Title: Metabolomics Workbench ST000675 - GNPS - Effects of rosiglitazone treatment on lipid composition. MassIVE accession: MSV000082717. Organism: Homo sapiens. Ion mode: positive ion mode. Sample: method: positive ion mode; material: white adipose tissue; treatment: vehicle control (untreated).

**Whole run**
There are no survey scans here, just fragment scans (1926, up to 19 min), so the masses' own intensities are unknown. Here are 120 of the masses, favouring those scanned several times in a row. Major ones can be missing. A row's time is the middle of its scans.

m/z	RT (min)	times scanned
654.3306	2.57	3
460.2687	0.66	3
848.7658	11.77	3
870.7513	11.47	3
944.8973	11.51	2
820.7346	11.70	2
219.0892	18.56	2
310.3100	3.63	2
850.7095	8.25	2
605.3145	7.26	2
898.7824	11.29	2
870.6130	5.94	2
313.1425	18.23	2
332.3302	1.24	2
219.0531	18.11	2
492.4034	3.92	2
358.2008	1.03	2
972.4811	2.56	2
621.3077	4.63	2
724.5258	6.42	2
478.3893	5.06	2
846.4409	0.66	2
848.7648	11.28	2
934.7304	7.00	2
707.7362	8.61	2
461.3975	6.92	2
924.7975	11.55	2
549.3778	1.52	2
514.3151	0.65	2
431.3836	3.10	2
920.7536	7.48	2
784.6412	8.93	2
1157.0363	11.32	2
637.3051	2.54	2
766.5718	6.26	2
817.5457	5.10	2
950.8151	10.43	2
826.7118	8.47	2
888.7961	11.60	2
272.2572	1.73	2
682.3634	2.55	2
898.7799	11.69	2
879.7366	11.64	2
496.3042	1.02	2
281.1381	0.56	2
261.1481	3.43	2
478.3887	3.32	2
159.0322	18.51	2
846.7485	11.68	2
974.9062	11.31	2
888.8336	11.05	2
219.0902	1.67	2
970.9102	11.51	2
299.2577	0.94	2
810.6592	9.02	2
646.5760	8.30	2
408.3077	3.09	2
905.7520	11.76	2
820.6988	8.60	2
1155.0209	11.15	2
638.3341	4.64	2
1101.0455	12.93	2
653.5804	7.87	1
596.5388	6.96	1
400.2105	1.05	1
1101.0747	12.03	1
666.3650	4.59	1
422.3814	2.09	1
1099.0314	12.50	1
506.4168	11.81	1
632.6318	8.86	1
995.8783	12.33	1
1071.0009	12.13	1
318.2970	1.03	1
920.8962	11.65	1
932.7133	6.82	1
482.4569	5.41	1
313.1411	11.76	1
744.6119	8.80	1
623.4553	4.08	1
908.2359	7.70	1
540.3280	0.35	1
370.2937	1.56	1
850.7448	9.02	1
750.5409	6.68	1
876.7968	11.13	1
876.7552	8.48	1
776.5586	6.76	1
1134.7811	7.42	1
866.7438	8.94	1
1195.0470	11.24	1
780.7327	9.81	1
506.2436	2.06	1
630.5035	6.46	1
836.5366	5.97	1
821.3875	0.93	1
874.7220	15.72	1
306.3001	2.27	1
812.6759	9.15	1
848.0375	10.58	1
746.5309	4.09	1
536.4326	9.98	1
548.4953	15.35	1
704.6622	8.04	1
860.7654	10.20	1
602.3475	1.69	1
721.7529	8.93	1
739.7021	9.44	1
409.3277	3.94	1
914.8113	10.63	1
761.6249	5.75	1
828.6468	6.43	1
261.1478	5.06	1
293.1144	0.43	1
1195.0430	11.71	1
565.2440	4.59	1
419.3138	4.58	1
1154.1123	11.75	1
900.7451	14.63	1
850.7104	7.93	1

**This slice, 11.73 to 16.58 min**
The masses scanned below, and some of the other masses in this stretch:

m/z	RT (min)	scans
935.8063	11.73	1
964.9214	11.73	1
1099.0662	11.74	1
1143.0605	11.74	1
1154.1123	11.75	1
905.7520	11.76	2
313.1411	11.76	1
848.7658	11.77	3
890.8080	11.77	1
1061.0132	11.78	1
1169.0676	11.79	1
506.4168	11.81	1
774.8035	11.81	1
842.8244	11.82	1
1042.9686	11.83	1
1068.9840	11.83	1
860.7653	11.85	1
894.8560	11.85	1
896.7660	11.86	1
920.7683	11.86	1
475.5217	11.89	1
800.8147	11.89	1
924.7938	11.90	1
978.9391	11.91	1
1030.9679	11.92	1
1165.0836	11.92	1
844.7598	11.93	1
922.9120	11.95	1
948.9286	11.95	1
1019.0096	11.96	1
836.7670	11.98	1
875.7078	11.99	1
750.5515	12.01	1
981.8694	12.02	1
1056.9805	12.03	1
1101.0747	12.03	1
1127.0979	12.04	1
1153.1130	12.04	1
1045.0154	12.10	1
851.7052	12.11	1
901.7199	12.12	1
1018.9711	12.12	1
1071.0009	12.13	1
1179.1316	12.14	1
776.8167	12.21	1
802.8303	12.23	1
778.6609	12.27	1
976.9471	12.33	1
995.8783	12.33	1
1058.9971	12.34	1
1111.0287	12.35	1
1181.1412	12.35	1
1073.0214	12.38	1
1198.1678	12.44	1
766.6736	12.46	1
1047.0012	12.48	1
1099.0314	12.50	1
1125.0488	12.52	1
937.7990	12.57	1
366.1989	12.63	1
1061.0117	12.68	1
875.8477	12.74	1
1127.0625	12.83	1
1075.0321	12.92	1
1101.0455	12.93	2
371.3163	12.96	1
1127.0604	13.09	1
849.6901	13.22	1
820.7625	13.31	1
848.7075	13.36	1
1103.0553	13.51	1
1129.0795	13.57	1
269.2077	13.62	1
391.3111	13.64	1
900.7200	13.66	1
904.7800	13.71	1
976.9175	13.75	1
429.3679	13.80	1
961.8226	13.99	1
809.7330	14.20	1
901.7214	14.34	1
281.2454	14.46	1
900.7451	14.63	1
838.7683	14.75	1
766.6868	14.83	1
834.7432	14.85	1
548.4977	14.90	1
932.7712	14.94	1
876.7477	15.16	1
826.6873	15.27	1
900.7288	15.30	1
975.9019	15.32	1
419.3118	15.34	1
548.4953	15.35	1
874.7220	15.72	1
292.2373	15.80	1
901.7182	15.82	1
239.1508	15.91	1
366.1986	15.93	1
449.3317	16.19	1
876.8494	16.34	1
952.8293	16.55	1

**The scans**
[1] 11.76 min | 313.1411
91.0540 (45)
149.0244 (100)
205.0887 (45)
[M+H]+ of C19H20O4; probably Benzyl butyl phthalate, CCCCOC(=O)c1ccccc1C(=O)OCc1ccccc1 or a near isomer. (p = 0.81). Likely class: Benzene and substituted derivatives.
Structure candidates for C19H20O4 [M+H]+, most likely first:
0.45 Benzyl butyl phthalate, CCCCOC(=O)c1ccccc1C(=O)OCc1ccccc1
0.55 other
Peak formulas, by exact mass:
m/z 91.0540 C7H7+
m/z 149.0244 C8H5O3+

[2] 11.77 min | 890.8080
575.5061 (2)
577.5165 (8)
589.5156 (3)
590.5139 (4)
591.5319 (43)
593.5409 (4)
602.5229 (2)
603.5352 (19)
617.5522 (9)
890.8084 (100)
Best ion formula, uncertain: C56H106NO6+.

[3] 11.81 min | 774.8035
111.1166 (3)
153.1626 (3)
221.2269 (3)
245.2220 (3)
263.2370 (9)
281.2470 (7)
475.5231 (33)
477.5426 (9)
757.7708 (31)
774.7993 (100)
Low-mass fragments fit 153.1626 C11H21+, 111.1166 C8H15+.

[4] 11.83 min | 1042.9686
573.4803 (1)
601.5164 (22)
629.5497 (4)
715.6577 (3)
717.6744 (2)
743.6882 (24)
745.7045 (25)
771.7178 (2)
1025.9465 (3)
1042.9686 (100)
Best ion formula, uncertain: C67H128NO6+.
Peak formulas, by exact mass:
m/z 601.5164 C39H69O4+
m/z 629.5497 C41H73O4+
m/z 715.6577 C47H87O4+
m/z 717.6744 C47H89O4+
m/z 743.6882 C49H91O4+
m/z 745.7045 C49H93O4+
m/z 771.7178 C51H95O4+
m/z 1025.9465 C67H125O6+ loss of NH3
m/z 1042.9686 C67H128NO6+ (precursor)

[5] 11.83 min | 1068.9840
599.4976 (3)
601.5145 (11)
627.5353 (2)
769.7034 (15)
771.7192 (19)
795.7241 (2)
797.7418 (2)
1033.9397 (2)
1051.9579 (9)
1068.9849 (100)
Ion C69H130NO6+, likely [M+NH4]+ of C69H126O6; structure open. (p = 0.96). Likely class: Glycerolipids.
Peak formulas, by exact mass:
m/z 627.5353 C41H71O4+
m/z 769.7034 C51H93O4+
m/z 771.7192 C51H95O4+
m/z 795.7241 C53H95O4+
m/z 797.7418 C53H97O4+
m/z 1051.9579 C69H127O6+ loss of NH3
m/z 1068.9849 C69H130NO6+ (precursor)

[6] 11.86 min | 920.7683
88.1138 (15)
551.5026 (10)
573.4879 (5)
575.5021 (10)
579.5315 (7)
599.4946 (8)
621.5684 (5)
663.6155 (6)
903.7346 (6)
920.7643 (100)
Best ion formula, uncertain: C59H102NO6+. (p = 0.86). Likely class: Glycerolipids.
Peak formulas, by exact mass:
m/z 551.5026 C35H67O4+
m/z 573.4879 C37H65O4+
m/z 575.5021 C37H67O4+
m/z 579.5315 C37H71O4+
m/z 599.4946 C38H65NO4+•
m/z 920.7643 C59H102NO6+ (precursor)

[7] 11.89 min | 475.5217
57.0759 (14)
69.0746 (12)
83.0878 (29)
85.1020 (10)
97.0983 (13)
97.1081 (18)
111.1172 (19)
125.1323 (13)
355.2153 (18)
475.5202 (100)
Low-mass fragments fit 125.1323 C9H17+, 111.1172 C8H15+, 85.1020 C6H13+.

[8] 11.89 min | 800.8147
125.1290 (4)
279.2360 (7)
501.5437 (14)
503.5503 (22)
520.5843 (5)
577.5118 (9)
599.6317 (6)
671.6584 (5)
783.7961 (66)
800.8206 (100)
Best ion formula, uncertain: C54H106NO2+. This scan alone may not settle the call. (p = 0.77).
Peak formulas, by exact mass:
m/z 520.5843 C36H74N+
m/z 783.7961 C54H103O2+ loss of NH3
m/z 800.8206 C54H106NO2+ (precursor)

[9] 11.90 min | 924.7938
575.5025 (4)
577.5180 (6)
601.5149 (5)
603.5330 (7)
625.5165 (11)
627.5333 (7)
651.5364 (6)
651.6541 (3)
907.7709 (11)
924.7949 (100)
The ion is C59H106NO6+. (p = 1.00). Likely class: Glycerolipids.
Peak formulas, by exact mass:
m/z 575.5025 C37H67O4+
m/z 577.5180 C37H69O4+
m/z 601.5149 C39H69O4+
m/z 603.5330 C39H71O4+
m/z 625.5165 C41H69O4+
m/z 627.5333 C41H71O4+
m/z 651.5364 C43H71O4+
m/z 907.7709 C59H103O6+ loss of NH3
m/z 924.7949 C59H106NO6+ (precursor)

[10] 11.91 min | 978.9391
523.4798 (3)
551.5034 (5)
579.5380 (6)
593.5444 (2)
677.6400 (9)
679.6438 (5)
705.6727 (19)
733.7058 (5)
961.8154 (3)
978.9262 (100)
The ion is C62H124NO6+. (p = 0.95). Likely class: Glycerolipids.
Peak formulas, by exact mass:
m/z 551.5034 C35H67O4+
m/z 579.5380 C37H71O4+
m/z 677.6400 C44H85O4+
m/z 705.6727 C46H89O4+
m/z 733.7058 C48H93O4+

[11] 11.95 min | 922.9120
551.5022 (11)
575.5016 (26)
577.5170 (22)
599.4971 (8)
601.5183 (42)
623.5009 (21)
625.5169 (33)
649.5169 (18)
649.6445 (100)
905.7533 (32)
Best ion formula, uncertain: C59H120NO5+.

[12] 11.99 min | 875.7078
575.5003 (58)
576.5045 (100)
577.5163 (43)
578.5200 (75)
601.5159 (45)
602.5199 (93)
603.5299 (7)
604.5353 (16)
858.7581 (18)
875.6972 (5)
Best ion formula, uncertain: C55H96NaO6+.
Peak formulas, by exact mass:
m/z 603.5299 C37H72NaO4+

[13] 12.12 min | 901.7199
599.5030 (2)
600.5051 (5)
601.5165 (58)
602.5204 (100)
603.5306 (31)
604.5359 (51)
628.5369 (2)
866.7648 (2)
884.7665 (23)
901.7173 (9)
Best ion formula, uncertain: C57H98NaO6+.

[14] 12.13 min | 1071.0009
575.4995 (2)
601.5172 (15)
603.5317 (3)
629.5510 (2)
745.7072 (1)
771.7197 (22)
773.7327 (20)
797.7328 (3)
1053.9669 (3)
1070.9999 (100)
Ion C69H132NO6+, likely [M+NH4]+ of C69H128O6; structure open. (p = 0.89). Likely class: Glycerolipids.
Peak formulas, by exact mass:
m/z 601.5172 C39H69O4+
m/z 603.5317 C39H71O4+
m/z 629.5510 C41H73O4+
m/z 745.7072 C49H93O4+
m/z 771.7197 C51H95O4+
m/z 773.7327 C51H97O4+
m/z 797.7328 C53H97O4+
m/z 1070.9999 C69H132NO6+ (precursor)

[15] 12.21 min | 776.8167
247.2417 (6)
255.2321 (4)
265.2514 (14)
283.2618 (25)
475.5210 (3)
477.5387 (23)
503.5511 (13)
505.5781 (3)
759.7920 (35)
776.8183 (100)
Ion C52H106NO2+, likely [M+NH4]+ of C52H102O2; structure open. (p = 0.88). Likely class: Fatty Acyls.
Structure candidates for C52H102O2 [M+NH4]+, most likely first:
0.16 31-methyltritriacontyl (Z)-octadec-9-enoate, CCCCCCCCC=CCCCCCCCC(=O)OCCCCCCCCCCCCCCCCCCCCCCCCCCCCCCC(C)CC
0.08 32-methyltritriacontyl (Z)-octadec-9-enoate, CCCCCCCCC=CCCCCCCCC(=O)OCCCCCCCCCCCCCCCCCCCCCCCCCCCCCCCC(C)C
0.07 tetratriacontyl (Z)-octadec-9-enoate, CCCCCCCCC=CCCCCCCCC(=O)OCCCCCCCCCCCCCCCCCCCCCCCCCCCCCCCCCC
0.06 CCCCCCCCC=CCCCCCCCC(=O)OCCC(C)CC(CCC(CC)CC(C)C(CC)CC(C)CCCC(C)CCCCCC)C(C)C
0.63 other
Peak formulas, by exact mass:
m/z 247.2417 C18H31+
m/z 255.2321 C16H31O2+
m/z 265.2514 C18H33O+
m/z 283.2618 C18H35O2+
m/z 475.5210 C34H67+
m/z 477.5387 C34H69+
m/z 759.7920 C52H103O2+ loss of NH3
m/z 776.8183 C52H106NO2+ (precursor)

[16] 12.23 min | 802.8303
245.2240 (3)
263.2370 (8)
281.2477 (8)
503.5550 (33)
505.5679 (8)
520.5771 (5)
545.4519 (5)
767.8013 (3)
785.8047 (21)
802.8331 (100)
Neutral losses: NH3 to 785.8047.

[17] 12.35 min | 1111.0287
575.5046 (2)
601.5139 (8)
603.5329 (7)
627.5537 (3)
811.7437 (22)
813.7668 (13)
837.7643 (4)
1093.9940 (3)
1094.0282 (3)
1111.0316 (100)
The ion is C72H136NO6+. (p = 0.95). Likely class: Glycerolipids.
Peak formulas, by exact mass:
m/z 627.5537 C38H75O6+
m/z 811.7437 C53H97NO4+•
m/z 813.7668 C54H101O4+
m/z 837.7643 C56H101O4+
m/z 1094.0282 C72H135NO5+•
m/z 1111.0316 C72H136NO6+ (precursor)

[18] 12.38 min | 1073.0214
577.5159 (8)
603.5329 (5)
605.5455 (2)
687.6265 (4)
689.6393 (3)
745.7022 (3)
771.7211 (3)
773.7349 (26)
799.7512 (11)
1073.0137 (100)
Best ion formula, uncertain: C69H134NO6+.
Peak formulas, by exact mass:
m/z 603.5329 C39H71O4+
m/z 687.6265 C45H83O4+
m/z 689.6393 C45H85O4+
m/z 745.7022 C49H93O4+
m/z 771.7211 C51H95O4+
m/z 773.7349 C51H97O4+
m/z 799.7512 C53H99O4+
m/z 1073.0137 C69H134NO6+ (precursor)

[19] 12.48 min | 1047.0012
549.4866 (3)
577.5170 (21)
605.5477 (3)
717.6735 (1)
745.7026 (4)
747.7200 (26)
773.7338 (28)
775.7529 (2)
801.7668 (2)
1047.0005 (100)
Ion C67H132NO6+, likely [M+NH4]+ of C67H128O6; structure open. (p = 0.81).
Peak formulas, by exact mass:
m/z 577.5170 C37H69O4+
m/z 605.5477 C39H73O4+
m/z 717.6735 C47H89O4+
m/z 745.7026 C49H93O4+
m/z 747.7200 C49H95O4+
m/z 773.7338 C51H97O4+
m/z 775.7529 C51H99O4+
m/z 801.7668 C53H101O4+
m/z 1047.0005 C67H132NO6+ (precursor)

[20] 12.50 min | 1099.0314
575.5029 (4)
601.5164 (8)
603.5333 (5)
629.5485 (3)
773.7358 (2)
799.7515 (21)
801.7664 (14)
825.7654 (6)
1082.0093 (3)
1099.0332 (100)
Ion C71H136NO6+, likely [M+NH4]+ of C71H132O6; structure open. (p = 0.96). Likely class: Glycerolipids.
Peak formulas, by exact mass:
m/z 629.5485 C41H73O4+
m/z 773.7358 C51H97O4+
m/z 799.7515 C53H99O4+
m/z 801.7664 C53H101O4+
m/z 825.7654 C55H101O4+
m/z 1082.0093 C71H133O6+ loss of NH3
m/z 1099.0332 C71H136NO6+ (precursor)

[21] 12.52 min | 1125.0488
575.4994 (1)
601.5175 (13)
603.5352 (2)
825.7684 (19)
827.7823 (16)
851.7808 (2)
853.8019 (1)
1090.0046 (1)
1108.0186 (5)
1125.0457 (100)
Best ion formula, uncertain: C73H138NO6+.
Peak formulas, by exact mass:
m/z 825.7684 C55H101O4+
m/z 827.7823 C55H103O4+
m/z 851.7808 C57H103O4+
m/z 853.8019 C57H105O4+
m/z 1108.0186 C73H135O6+ loss of NH3
m/z 1125.0457 C73H138NO6+ (precursor)

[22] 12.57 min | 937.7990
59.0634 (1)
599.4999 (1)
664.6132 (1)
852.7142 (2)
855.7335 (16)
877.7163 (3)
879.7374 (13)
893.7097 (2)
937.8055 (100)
Best ion formula, uncertain: C60H106NO6+. What was isolated is the M+1 isotope of that ion. (p = 0.58)

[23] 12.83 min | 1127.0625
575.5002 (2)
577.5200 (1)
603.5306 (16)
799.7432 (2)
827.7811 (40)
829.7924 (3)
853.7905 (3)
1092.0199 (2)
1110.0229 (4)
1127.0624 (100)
Best ion formula, uncertain: C73H140NO6+.
Peak formulas, by exact mass:
m/z 827.7811 C55H103O4+
m/z 1127.0624 C73H140NO6+ (precursor)

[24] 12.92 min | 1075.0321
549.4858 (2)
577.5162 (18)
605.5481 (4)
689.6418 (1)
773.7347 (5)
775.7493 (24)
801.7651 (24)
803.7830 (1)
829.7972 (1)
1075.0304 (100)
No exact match. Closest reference: TG 60:1 ([M+NH4]+ 990.9423), shifted by +84.0939 (+C6H12). Formula C69H132O6, [M+NH4]+. Treat the relationship as a lead only.
Peak formulas, by exact mass:
m/z 605.5481 C39H73O4+
m/z 689.6418 C45H85O4+
m/z 775.7493 C51H99O4+
m/z 1075.0304 C69H136NO6+ (precursor)

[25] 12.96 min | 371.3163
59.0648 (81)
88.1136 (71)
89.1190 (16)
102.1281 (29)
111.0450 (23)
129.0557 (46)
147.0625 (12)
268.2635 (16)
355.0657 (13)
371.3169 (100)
Low-mass fragments fit 111.0450 C6H7O2+, 102.1281 C6H16N+.

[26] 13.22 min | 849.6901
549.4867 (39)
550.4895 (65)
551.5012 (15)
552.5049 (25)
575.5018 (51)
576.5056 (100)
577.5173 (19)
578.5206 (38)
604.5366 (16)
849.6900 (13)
Best ion formula, uncertain: C53H94NaO6+.

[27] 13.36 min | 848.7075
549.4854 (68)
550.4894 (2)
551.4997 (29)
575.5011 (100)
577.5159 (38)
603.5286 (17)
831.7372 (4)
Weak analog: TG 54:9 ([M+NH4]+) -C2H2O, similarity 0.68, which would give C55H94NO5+.

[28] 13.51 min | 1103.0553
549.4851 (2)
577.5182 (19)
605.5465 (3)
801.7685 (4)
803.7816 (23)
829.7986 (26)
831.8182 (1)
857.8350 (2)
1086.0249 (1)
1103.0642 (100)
Best ion formula, uncertain: C71H140NO6+.
Peak formulas, by exact mass:
m/z 801.7685 C53H101O4+
m/z 803.7816 C53H103O4+
m/z 829.7986 C55H105O4+
m/z 857.8350 C57H109O4+
m/z 1103.0642 C71H140NO6+ (precursor)

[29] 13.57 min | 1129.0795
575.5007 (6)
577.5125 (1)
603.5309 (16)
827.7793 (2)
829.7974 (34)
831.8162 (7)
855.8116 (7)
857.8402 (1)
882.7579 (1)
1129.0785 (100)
Best ion formula, uncertain: C73H142NO6+.
Peak formulas, by exact mass:
m/z 827.7793 C55H103O4+
m/z 829.7974 C55H105O4+
m/z 831.8162 C55H107O4+
m/z 855.8116 C57H107O4+
m/z 1129.0785 C73H142NO6+ (precursor)

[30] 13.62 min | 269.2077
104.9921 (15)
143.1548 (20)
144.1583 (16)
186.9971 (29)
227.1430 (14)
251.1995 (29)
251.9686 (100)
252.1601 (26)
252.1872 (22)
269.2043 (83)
Neutral losses: H2O to 251.1995.

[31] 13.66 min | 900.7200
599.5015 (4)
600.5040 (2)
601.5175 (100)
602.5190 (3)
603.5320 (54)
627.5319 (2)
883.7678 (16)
Best ion formula, uncertain: C53H99NNaO8+. This ion alone may not settle the call. (p = 0.74)

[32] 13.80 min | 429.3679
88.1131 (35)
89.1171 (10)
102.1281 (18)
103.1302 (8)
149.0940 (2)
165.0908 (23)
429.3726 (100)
Ranked ion formulas (unconfirmed): C24H49N2O4+, score 0.56. If right, neutral C24H48N2O4, [M+H]+. If C24H49N2O4+: peaks explained: 165.0908 C10H13O2+, 102.1281 C6H16N+, 88.1131 C5H14N+.

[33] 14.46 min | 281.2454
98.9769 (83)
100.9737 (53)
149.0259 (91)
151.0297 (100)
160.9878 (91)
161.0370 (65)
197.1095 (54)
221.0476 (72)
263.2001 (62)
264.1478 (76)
Best ion formula, uncertain: C18H33O2+. The call may need more than this one scan.

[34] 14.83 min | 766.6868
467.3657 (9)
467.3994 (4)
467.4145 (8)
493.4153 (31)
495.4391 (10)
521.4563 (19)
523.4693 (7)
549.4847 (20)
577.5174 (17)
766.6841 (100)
Level 4: C47H92NO6+.
Peak formulas, by exact mass:
m/z 493.4153 C30H55NO4+•
m/z 495.4391 C31H59O4+
m/z 521.4563 C33H61O4+
m/z 523.4693 C33H63O4+
m/z 549.4847 C35H65O4+
m/z 577.5174 C37H69O4+
m/z 766.6841 C47H92NO6+ (precursor)

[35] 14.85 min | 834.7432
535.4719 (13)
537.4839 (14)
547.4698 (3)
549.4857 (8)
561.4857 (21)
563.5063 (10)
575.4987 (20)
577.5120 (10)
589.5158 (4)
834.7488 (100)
Ion C52H100NO6+, likely [M+NH4]+ of C52H96O6; structure open. (p = 0.99). Likely class: Glycerolipids.
Peak formulas, by exact mass:
m/z 535.4719 C34H63O4+
m/z 537.4839 C34H65O4+
m/z 547.4698 C35H63O4+
m/z 549.4857 C35H65O4+
m/z 561.4857 C36H65O4+
m/z 563.5063 C36H67O4+
m/z 589.5158 C38H69O4+
m/z 834.7488 C52H100NO6+ (precursor)

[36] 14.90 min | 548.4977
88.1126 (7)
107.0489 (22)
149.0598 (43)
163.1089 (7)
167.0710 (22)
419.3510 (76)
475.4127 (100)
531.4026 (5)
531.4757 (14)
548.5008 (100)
[M+NH4]+ of C35H62O3; probably Irganox 1076, CCCCCCCCCCCCCCCCCCOC(=O)CCc1cc(C(C)(C)C)c(O)c(C(C)(C)C)c1 or a near isomer. (p = 0.87). Likely class: Fatty Acyls.
Structure candidates for C35H62O3 [M+NH4]+, most likely first:
0.39 Irganox 1076, CCCCCCCCCCCCCCCCCCOC(=O)CCc1cc(C(C)(C)C)c(O)c(C(C)(C)C)c1
0.03 octadecyl 3-(2,3-ditert-butyl-4-hydroxyphenyl)propanoate, CCCCCCCCCCCCCCCCCCOC(=O)CCc1ccc(O)c(C(C)(C)C)c1C(C)(C)C
0.58 other
Peak formulas, by exact mass:
m/z 107.0489 C7H7O+
m/z 149.0598 C9H9O2+
m/z 167.0710 C9H11O3+
m/z 419.3510 C27H47O3+
m/z 475.4127 C31H55O3+ loss of C4H11N
m/z 531.4757 C35H63O3+ loss of NH3
m/z 548.5008 C35H66NO3+ (precursor)

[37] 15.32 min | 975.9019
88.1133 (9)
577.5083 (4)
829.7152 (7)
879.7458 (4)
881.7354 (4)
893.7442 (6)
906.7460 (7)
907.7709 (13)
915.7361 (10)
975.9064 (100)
Best ion formula, uncertain: C61H119N2O6+. This ion alone may not settle the call.

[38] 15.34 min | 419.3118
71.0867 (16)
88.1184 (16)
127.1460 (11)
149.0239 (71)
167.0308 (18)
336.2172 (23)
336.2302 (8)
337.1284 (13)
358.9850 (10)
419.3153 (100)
Best ion formula, uncertain: C26H43O4+. (p = 0.66). Likely class: Benzene and substituted derivatives.
Structure candidates for C26H42O4 [M+H]+, most likely first:
0.07 Diisononyl phthalate, CC(C)CCCCCCOC(=O)c1ccccc1C(=O)OCCCCCCC(C)C
0.03 bis(4,5,5-trimethylhexyl) benzene-1,2-dicarboxylate, CC(CCCOC(=O)c1ccccc1C(=O)OCCCC(C)C(C)(C)C)C(C)(C)C
0.90 other
Peak formulas, by exact mass:
m/z 71.0867 C5H11+
m/z 149.0239 C8H5O3+
m/z 336.2302 C20H32O4+•
m/z 419.3153 C26H43O4+ (precursor)

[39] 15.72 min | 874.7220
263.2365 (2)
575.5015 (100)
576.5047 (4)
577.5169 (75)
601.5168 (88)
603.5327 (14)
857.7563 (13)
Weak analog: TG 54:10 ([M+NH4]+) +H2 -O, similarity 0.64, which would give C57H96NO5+.

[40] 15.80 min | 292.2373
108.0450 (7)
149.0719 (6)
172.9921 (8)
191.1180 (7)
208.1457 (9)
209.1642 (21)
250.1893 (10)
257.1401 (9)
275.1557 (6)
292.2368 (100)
Low-mass fragments fit 108.0450 C6H6NO+.

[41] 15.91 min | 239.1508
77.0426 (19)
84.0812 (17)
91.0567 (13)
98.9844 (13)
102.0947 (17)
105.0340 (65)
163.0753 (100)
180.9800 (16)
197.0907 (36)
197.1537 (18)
Low-mass fragments fit 84.0812 C5H10N+.

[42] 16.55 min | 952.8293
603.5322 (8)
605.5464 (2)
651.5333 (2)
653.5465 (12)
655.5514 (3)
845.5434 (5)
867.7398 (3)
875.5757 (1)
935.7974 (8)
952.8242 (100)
Level 4: C61H110NO6+.
Peak formulas, by exact mass:
m/z 603.5322 C39H71O4+
m/z 605.5464 C39H73O4+
m/z 651.5333 C43H71O4+
m/z 653.5465 C43H73O4+
m/z 867.7398 C56H99O6+ loss of C5H11N
m/z 952.8242 C61H110NO6+ (precursor)

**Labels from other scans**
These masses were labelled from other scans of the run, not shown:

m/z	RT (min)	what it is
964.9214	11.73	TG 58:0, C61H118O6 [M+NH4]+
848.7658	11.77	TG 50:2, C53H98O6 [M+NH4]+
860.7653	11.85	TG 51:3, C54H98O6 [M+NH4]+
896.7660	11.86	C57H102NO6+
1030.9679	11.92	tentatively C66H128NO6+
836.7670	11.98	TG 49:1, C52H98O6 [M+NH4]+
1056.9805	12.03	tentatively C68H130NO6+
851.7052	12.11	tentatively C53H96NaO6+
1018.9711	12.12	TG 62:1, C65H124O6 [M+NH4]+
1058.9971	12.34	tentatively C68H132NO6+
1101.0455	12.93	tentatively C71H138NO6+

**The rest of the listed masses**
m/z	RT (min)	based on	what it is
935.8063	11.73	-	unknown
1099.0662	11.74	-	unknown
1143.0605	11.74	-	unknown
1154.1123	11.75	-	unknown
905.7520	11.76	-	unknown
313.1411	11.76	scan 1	likely Benzyl butyl phthalate or an isomer, C19H20O4 [M+H]+, usually a lab contaminant
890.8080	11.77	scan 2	perhaps an isotope peak of C56H106NO6+
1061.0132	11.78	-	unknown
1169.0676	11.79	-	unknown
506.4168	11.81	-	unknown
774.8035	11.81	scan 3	unknown
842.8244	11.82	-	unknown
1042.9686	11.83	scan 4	tentatively C67H128NO6+
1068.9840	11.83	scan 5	probably C69H126O6 [M+NH4]+
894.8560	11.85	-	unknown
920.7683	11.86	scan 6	tentatively C59H102NO6+
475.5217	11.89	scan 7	unknown
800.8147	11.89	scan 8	tentatively C54H106NO2+
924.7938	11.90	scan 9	C59H106NO6+
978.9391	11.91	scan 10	C62H124NO6+
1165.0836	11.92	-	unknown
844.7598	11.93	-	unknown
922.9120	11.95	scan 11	tentatively C59H120NO5+
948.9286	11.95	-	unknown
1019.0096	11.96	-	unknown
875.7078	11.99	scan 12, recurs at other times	tentatively C55H96NaO6+ (perhaps background, or a peak's tail)
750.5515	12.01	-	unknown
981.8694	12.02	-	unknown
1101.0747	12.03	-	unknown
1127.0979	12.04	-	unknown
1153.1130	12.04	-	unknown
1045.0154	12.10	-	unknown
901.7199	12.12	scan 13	tentatively C57H98NaO6+
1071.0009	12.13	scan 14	probably C69H128O6 [M+NH4]+
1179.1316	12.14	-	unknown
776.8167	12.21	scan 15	probably C52H102O2 [M+NH4]+
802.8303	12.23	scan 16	unknown
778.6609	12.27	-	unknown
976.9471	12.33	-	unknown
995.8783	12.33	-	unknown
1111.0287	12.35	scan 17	C72H136NO6+
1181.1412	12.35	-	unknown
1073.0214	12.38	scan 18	tentatively C69H134NO6+
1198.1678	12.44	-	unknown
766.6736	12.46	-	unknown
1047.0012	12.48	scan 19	probably C67H128O6 [M+NH4]+
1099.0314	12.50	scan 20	probably C71H132O6 [M+NH4]+
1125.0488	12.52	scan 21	tentatively C73H138NO6+
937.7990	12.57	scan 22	perhaps an isotope peak of C60H106NO6+
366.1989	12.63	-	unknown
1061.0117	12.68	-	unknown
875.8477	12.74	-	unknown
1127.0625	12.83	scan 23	tentatively C73H140NO6+
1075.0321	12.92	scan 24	probably C69H132O6 [M+NH4]+
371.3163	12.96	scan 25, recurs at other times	unknown (perhaps background, or a peak's tail)
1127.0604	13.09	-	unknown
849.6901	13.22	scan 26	tentatively C53H94NaO6+
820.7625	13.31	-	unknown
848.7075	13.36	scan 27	unknown
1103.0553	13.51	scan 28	tentatively C71H140NO6+
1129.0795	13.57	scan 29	tentatively C73H142NO6+
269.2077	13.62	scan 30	unknown
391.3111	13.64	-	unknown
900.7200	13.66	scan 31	tentatively C53H99NNaO8+
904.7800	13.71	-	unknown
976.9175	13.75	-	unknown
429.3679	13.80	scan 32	unknown
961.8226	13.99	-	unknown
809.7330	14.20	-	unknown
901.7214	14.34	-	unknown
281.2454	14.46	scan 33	tentatively C18H33O2+
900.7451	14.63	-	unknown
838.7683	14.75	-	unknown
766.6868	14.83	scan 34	C47H92NO6+
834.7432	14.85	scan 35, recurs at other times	probably C52H96O6 [M+NH4]+ (perhaps background, or a peak's tail)
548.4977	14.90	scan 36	likely Irganox 1076 or an isomer, C35H62O3 [M+NH4]+, usually a lab contaminant
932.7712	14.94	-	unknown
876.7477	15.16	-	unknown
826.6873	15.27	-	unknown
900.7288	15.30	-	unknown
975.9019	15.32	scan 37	tentatively C61H119N2O6+
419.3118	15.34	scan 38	tentatively C26H43O4+
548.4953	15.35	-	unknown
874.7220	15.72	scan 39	unknown
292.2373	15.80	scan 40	unknown
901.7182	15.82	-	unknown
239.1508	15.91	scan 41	unknown
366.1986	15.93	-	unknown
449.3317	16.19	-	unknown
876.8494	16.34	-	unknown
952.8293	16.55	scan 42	C61H110NO6+